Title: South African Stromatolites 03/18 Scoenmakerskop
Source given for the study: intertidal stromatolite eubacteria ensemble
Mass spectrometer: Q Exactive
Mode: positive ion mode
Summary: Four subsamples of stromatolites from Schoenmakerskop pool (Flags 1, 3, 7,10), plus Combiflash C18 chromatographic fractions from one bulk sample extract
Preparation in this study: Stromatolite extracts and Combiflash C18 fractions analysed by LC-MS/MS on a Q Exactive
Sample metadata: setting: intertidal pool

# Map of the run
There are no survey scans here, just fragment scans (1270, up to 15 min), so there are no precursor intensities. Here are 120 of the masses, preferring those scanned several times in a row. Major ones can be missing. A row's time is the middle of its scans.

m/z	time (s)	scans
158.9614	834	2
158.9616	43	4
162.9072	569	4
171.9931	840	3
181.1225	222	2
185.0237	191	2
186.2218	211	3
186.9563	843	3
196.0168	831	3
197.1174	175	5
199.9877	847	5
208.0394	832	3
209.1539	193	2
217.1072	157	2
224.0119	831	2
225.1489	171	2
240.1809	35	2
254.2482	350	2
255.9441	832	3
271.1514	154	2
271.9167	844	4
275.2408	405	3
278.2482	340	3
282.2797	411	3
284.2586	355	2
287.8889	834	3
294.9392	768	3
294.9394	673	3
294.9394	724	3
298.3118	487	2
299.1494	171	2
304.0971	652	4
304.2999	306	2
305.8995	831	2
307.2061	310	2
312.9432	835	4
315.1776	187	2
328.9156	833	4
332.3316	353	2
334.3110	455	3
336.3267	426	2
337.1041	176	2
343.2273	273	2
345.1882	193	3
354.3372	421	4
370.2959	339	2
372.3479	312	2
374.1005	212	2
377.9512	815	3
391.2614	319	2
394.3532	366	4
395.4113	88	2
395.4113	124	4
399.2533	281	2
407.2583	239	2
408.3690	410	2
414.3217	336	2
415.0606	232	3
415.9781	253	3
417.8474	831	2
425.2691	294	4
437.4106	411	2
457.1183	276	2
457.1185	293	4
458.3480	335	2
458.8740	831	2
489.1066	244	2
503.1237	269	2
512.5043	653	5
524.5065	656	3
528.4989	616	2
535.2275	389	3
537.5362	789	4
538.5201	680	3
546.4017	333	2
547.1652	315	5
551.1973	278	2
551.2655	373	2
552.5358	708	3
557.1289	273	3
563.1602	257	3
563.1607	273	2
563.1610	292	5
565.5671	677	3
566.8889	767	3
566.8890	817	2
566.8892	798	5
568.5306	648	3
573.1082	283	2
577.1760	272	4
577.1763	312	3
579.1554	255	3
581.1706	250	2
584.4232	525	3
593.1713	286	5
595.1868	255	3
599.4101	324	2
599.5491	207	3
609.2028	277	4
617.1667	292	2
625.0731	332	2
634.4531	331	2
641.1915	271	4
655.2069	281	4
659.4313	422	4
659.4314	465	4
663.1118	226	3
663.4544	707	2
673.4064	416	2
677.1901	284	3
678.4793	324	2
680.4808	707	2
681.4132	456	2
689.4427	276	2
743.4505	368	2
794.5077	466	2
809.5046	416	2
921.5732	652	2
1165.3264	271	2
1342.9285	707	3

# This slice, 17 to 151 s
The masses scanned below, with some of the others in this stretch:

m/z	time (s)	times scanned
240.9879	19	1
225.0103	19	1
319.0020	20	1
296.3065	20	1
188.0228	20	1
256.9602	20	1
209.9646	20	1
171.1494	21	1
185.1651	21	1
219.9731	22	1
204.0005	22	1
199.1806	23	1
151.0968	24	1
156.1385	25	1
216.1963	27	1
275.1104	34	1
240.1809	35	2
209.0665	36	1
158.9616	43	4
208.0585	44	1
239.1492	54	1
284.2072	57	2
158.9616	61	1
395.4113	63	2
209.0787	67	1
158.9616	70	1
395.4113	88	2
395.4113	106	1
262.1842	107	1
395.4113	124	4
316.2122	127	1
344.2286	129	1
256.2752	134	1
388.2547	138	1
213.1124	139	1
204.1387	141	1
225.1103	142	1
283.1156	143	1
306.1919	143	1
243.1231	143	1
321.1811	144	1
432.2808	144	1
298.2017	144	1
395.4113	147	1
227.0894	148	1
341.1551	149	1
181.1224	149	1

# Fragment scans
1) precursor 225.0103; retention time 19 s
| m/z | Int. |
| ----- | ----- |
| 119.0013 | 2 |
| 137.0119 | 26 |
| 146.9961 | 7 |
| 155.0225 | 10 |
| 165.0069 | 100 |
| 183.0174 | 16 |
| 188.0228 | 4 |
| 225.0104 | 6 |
Tentative composition C7H10KN2O2S+.
Peaks:
  m/z 137.0119 C4H6KN2O+
  m/z 146.9961 C5H4KN2O+
  m/z 155.0225 C4H8KN2O2+
  m/z 165.0069 C5H6KN2O2+
  m/z 225.0104 C7H10KN2O2S+ (precursor)

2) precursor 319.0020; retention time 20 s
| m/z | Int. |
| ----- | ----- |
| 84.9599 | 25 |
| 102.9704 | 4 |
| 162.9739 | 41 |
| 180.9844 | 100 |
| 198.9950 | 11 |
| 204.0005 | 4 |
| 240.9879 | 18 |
Reads as inorganic or metal-containing ion.

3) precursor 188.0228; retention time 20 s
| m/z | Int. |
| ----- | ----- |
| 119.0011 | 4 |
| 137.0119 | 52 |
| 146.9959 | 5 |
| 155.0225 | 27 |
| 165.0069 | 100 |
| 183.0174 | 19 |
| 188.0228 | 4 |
Likely calcium adduct ion: CaC5H10NO4+.

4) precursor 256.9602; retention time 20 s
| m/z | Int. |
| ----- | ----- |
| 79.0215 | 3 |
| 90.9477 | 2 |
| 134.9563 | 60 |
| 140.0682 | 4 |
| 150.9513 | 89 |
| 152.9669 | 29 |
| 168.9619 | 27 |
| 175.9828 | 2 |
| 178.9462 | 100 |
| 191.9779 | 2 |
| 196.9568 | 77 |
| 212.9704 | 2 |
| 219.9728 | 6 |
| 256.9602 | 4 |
Reads as inorganic or metal-containing ion.

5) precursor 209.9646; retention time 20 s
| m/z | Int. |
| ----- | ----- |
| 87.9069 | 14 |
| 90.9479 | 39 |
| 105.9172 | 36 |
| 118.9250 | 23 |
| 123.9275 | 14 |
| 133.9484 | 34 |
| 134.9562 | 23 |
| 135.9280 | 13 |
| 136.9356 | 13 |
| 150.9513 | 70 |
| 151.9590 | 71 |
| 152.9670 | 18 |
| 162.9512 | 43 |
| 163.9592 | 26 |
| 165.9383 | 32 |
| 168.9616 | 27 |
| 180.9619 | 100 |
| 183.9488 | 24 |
Reads as inorganic or metal-containing ion.

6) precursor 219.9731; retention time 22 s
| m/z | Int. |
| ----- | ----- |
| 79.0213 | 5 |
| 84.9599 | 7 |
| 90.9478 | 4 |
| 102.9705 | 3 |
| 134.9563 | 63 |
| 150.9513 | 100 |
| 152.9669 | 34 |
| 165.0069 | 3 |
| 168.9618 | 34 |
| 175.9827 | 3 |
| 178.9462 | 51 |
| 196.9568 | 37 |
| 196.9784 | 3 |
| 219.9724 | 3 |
Reads as inorganic or metal-containing ion.

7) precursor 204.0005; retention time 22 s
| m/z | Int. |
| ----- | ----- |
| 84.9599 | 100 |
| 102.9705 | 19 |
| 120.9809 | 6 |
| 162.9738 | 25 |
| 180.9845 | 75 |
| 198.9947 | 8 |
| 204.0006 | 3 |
Reads as inorganic or metal-containing ion.

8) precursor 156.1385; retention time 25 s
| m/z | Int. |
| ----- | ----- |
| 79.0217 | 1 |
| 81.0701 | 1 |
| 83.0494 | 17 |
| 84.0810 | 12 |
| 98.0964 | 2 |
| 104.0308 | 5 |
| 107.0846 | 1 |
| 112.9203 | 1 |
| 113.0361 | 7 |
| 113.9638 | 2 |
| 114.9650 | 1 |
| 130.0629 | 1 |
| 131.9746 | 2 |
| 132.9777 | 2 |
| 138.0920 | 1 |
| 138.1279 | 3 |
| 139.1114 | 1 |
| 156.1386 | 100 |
[M+H]+ of C9H17NO; best candidate, uncertain: Triacetonamine, CC1(C)CC(=O)CC(C)(C)N1. A better scan would help confirm this.
Candidates for C9H17NO [M+H]+, with the chance of each:
  Triacetonamine, CC1(C)CC(=O)CC(C)(C)N1 (0.60)
  8-amino-2-methyloct-2-en-4-one, CC(C)=CC(=O)CCCCN (0.06)
  not listed (0.34)
Peaks:
  m/z 81.0701 C6H9+
  m/z 83.0494 C5H7O+
  m/z 84.0810 C5H10N+
  m/z 98.0964 C6H12N+
  m/z 138.1279 C9H16N+
  m/z 139.1114 C9H15O+
  m/z 156.1386 C9H18NO+ (precursor)

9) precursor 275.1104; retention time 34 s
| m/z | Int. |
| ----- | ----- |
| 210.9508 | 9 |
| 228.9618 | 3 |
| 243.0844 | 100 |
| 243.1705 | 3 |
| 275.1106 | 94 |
Likely formula C10H20O7 ([M+Na]+, ion C10H20NaO7+). Another ion of the same compound would help confirm this.
Peaks:
  m/z 243.0844 C9H16NaO6+
  m/z 275.1106 C10H20NaO7+ (precursor)

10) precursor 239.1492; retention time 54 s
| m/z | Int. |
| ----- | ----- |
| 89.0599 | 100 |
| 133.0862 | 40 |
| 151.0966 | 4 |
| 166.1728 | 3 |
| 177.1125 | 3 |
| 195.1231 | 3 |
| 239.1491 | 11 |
The ion is C10H23O6+. Likely class: Organooxygen compounds. Possibly formed in the source.
Peaks:
  m/z 89.0599 C4H9O2+
  m/z 133.0862 C6H13O3+
  m/z 239.1491 C10H23O6+ (precursor)

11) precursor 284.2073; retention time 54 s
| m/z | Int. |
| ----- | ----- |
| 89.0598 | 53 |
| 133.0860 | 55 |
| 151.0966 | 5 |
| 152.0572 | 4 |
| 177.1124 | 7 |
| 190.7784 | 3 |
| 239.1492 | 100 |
Likely formula C12H26O6 ([M+NH4]+, ion C12H30NO6+). Likely class: Organooxygen compounds.
Candidates for C12H26O6 [M+NH4]+, with the chance of each:
  3,6,9,12,15-Pentaoxaheptadecan-1-ol, CCOCCOCCOCCOCCOCCO (0.51)
  not listed (0.49)
Peaks:
  m/z 89.0598 C4H9O2+
  m/z 133.0860 C6H13O3+
  m/z 151.0966 C6H15O4+
  m/z 239.1492 C10H23O6+

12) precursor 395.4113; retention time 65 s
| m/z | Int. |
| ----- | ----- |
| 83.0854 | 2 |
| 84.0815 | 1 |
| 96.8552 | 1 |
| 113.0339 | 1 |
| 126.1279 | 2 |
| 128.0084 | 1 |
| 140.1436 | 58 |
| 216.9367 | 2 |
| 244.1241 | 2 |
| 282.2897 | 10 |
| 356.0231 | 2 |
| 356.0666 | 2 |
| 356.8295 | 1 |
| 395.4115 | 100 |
Likely HALS: 61260-55-7, CC1(C)CC(NCCCCCCNC2CC(C)(C)NC(C)(C)C2)CC(C)(C)N1 (C24H50N4, [M+H]+).
Candidates for C24H50N4 [M+H]+, with the chance of each:
  HALS: 61260-55-7, CC1(C)CC(NCCCCCCNC2CC(C)(C)NC(C)(C)C2)CC(C)(C)N1 (0.73)
  CC1NC(C)(C)CC(NCCCCCCNC2CC(C)(C)NC(C)C2C)C1C (0.05)
  not listed (0.22)
Peaks:
  m/z 126.1279 C8H16N+
  m/z 140.1436 C9H18N+ from *C1CC(C)(C)NC(C)(C)C1
  m/z 395.4115 C24H51N4+ (precursor)

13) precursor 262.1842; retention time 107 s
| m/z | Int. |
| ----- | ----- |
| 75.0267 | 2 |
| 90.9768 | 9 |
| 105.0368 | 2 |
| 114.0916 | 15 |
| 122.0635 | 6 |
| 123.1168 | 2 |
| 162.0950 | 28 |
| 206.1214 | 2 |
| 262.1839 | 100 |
Small ions: 114.0916 C6H12NO+.

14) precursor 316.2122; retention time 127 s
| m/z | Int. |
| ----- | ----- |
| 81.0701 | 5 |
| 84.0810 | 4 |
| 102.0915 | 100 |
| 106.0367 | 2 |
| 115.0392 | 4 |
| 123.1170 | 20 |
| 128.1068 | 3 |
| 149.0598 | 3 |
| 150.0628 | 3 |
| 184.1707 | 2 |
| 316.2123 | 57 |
Likely formula C16H29NO5 ([M+H]+, ion C16H30NO5+). Likely class: Fatty Acyls.
Candidates for C16H29NO5 [M+H]+, with the chance of each:
  COC(=O)CCC(=O)OCCN1C(C)(C)CC(O)CC1(C)C (0.11)
  CC1(C)CC(OC(=O)CCCC(=O)O)CC(C)(C)N1CCO (in silico) (0.03)
  COC(=O)CCC(=O)OC1CC(C)(C)N(CCO)C(C)(C)C1 (in silico) (0.03)
  not listed (0.83)
Peaks:
  m/z 81.0701 C6H9+
  m/z 102.0915 C5H12NO+
  m/z 123.1170 C9H15+
  m/z 316.2123 C16H30NO5+ (precursor)

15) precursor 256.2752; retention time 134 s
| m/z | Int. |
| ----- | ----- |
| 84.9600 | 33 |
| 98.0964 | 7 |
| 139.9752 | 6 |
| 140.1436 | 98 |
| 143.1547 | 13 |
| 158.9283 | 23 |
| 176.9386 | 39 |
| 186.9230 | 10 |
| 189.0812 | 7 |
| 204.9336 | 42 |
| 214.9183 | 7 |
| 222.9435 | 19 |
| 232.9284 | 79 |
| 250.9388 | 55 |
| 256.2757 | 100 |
Small ions: 143.1547 C8H19N2+, 140.1436 C9H18N+, 98.0964 C6H12N+.

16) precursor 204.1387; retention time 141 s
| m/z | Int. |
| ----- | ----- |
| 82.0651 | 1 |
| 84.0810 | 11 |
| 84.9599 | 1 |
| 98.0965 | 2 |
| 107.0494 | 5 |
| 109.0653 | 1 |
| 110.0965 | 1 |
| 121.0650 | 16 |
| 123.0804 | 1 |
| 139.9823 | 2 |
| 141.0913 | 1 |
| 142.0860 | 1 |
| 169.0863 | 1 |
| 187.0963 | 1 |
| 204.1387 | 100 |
The ion is C13H18NO+.
Peaks:
  m/z 84.0810 C5H10N+
  m/z 98.0965 C6H12N+
  m/z 107.0494 C7H7O+
  m/z 109.0653 C7H9O+
  m/z 110.0965 C7H12N+
  m/z 121.0650 C8H9O+
  m/z 123.0804 C8H11O+
  m/z 204.1387 C13H18NO+ (precursor)

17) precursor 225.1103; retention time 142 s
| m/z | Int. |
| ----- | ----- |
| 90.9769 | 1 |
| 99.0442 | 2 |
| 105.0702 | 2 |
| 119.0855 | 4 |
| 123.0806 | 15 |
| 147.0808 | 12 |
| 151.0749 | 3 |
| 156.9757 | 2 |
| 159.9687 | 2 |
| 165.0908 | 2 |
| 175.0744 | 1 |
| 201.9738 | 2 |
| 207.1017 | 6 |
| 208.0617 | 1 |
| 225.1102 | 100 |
Tentative composition C10H18NaO4+. The call may need more than this one scan.
Peaks:
  m/z 99.0442 C5H7O2+
  m/z 105.0702 C8H9+
  m/z 119.0855 C9H11+
  m/z 123.0806 C8H11O+
  m/z 147.0808 C10H11O+
  m/z 151.0749 C9H11O2+
  m/z 165.0908 C10H13O2+
  m/z 225.1102 C10H18NaO4+ (precursor)

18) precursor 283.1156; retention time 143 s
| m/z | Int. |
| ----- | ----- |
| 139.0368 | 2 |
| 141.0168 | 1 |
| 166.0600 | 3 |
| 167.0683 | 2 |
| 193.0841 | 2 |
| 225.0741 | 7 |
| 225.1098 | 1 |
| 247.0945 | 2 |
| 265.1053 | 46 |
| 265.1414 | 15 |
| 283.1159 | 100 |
Likely formula C12H20O6 ([M+Na]+, ion C12H20NaO6+).
Peaks:
  m/z 193.0841 C9H14NaO3+
  m/z 225.0741 C9H14NaO5+
  m/z 265.1053 C12H18NaO5+
  m/z 283.1159 C12H20NaO6+ (precursor)

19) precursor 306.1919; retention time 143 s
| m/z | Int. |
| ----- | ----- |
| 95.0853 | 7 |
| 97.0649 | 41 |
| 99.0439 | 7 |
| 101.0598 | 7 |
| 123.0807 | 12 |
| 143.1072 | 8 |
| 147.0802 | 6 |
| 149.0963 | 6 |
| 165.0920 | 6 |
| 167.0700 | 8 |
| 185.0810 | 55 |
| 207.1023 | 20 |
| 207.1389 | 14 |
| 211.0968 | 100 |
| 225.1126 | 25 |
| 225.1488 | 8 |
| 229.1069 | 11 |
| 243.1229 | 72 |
Likely formula C14H24O6 ([M+NH4]+, ion C14H28NO6+). A better scan would help confirm this.
Peaks:
  m/z 95.0853 C7H11+
  m/z 97.0649 C6H9O+
  m/z 99.0439 C5H7O2+
  m/z 101.0598 C5H9O2+
  m/z 123.0807 C8H11O+
  m/z 143.1072 C8H15O2+
  m/z 147.0802 C10H11O+
  m/z 149.0963 C10H13O+
  m/z 165.0920 C10H13O2+
  m/z 167.0700 C9H11O3+
  m/z 207.1023 C12H15O3+
  m/z 207.1389 C13H19O2+
  m/z 211.0968 C11H15O4+
  m/z 225.1126 C12H17O4+
  m/z 225.1488 C13H21O3+
  m/z 229.1069 C11H17O5+
  m/z 243.1229 C12H19O5+

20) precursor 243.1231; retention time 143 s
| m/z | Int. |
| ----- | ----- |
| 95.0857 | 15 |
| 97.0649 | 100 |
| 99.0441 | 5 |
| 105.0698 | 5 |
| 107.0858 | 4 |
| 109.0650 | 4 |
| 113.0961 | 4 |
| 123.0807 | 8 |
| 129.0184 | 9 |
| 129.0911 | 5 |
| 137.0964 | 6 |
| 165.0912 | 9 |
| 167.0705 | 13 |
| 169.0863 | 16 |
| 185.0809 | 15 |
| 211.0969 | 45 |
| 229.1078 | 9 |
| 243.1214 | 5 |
The ion is C12H19O5+.
Peaks:
  m/z 95.0857 C7H11+
  m/z 97.0649 C6H9O+
  m/z 99.0441 C5H7O2+
  m/z 105.0698 C8H9+
  m/z 107.0858 C8H11+
  m/z 109.0650 C7H9O+
  m/z 113.0961 C7H13O+
  m/z 123.0807 C8H11O+
  m/z 129.0184 C5H5O4+
  m/z 129.0911 C7H13O2+
  m/z 137.0964 C9H13O+
  m/z 165.0912 C10H13O2+
  m/z 167.0705 C9H11O3+
  m/z 169.0863 C9H13O3+
  m/z 185.0809 C9H13O4+
  m/z 211.0969 C11H15O4+
  m/z 229.1078 C11H17O5+
  m/z 243.1214 C12H19O5+ (precursor)

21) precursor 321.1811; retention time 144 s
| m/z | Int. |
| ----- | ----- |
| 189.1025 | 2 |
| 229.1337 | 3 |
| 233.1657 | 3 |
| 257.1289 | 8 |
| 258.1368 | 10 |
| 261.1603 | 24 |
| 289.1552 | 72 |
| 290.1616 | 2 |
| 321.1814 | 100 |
Tentative composition C17H25N2O4+.
Peaks:
  m/z 229.1337 C14H17N2O+
  m/z 257.1289 C15H17N2O2+
  m/z 258.1368 C15H18N2O2+•
  m/z 261.1603 C15H21N2O2+
  m/z 289.1552 C16H21N2O3+
  m/z 321.1814 C17H25N2O4+ (precursor)

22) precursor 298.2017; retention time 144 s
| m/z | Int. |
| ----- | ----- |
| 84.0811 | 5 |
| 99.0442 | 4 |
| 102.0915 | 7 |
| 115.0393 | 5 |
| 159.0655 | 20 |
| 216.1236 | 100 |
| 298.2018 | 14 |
The ion is C16H28NO4+.
Peaks:
  m/z 84.0811 C5H10N+
  m/z 102.0915 C5H12NO+
  m/z 115.0393 C5H7O3+
  m/z 159.0655 C7H11O4+
  m/z 216.1236 C10H18NO4+
  m/z 298.2018 C16H28NO4+ (precursor)

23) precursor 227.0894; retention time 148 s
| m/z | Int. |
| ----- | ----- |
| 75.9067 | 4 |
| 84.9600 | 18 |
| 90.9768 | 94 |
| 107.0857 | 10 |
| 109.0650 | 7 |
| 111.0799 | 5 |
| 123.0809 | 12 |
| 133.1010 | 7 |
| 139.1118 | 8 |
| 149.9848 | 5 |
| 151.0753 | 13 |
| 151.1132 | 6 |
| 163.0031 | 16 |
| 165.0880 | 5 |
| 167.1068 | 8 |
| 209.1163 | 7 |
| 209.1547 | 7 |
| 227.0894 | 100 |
The ion is C9H16NaO5+. Another ion of the same compound would help confirm this.

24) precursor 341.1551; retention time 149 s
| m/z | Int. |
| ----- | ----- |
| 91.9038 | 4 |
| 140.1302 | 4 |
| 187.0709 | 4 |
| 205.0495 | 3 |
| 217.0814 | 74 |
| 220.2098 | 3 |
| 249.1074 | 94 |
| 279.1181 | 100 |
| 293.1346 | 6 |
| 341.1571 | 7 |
Likely formula C11H22N6O5 ([M+Na]+, ion C11H22N6NaO5+).
Candidates for C11H22N6O5 [M+Na]+, with the chance of each:
  COCNc1nc(N(CO)COC)nc(N(CO)COC)n1 (0.20)
  COCN(CO)c1nc(NCO)nc(N(COC)COC)n1 (0.17)
  not listed (0.63)
Peaks:
  m/z 217.0814 C8H13N2O5+
  m/z 249.1074 C8H14N6NaO2+
  m/z 279.1181 C9H16N6NaO3+
  m/z 293.1346 C10H18N6NaO3+
  m/z 341.1571 C11H22N6NaO5+ (precursor)

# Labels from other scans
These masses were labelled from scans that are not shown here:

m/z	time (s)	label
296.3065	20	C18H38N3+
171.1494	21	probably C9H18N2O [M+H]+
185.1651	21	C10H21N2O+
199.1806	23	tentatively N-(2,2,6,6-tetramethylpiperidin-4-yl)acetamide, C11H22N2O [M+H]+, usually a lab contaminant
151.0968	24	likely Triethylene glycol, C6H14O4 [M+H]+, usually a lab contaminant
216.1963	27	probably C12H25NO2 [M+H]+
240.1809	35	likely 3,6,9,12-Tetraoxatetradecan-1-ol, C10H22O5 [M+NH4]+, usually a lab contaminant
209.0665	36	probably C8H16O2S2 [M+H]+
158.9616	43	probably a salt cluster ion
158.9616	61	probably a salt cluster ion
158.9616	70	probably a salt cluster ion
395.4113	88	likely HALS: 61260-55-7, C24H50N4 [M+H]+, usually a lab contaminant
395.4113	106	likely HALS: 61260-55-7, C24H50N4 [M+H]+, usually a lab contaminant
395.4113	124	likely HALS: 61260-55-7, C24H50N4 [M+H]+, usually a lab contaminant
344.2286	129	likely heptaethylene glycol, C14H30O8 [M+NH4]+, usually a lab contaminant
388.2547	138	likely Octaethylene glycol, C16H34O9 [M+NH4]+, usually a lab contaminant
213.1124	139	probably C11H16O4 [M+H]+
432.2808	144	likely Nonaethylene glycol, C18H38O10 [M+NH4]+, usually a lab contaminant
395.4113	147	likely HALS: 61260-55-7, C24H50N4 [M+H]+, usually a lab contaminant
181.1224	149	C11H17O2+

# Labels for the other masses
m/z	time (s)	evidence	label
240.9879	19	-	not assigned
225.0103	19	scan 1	tentatively C7H10KN2O2S+
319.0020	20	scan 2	probably an inorganic or metal-containing ion
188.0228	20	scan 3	probably a calcium adduct ion
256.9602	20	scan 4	probably an inorganic or metal-containing ion
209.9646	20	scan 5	probably an inorganic or metal-containing ion
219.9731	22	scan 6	probably an inorganic or metal-containing ion
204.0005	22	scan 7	probably an inorganic or metal-containing ion
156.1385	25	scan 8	tentatively Triacetonamine, C9H17NO [M+H]+, usually a lab contaminant
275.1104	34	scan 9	probably C10H20O7 [M+Na]+
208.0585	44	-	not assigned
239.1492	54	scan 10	C10H23O6+
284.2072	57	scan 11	probably C12H26O6 [M+NH4]+
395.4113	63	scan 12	likely HALS: 61260-55-7, C24H50N4 [M+H]+, usually a lab contaminant
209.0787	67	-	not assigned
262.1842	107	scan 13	not assigned
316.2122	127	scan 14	probably C16H29NO5 [M+H]+
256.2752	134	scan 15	not assigned
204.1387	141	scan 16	C13H18NO+
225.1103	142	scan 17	tentatively C10H18NaO4+
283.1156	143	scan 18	probably C12H20O6 [M+Na]+
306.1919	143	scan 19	probably C14H24O6 [M+NH4]+
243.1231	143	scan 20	C12H19O5+
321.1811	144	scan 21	tentatively C17H25N2O4+
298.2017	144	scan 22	C16H28NO4+
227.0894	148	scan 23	probably C9H16NaO5+
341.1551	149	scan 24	probably C11H22N6O5 [M+Na]+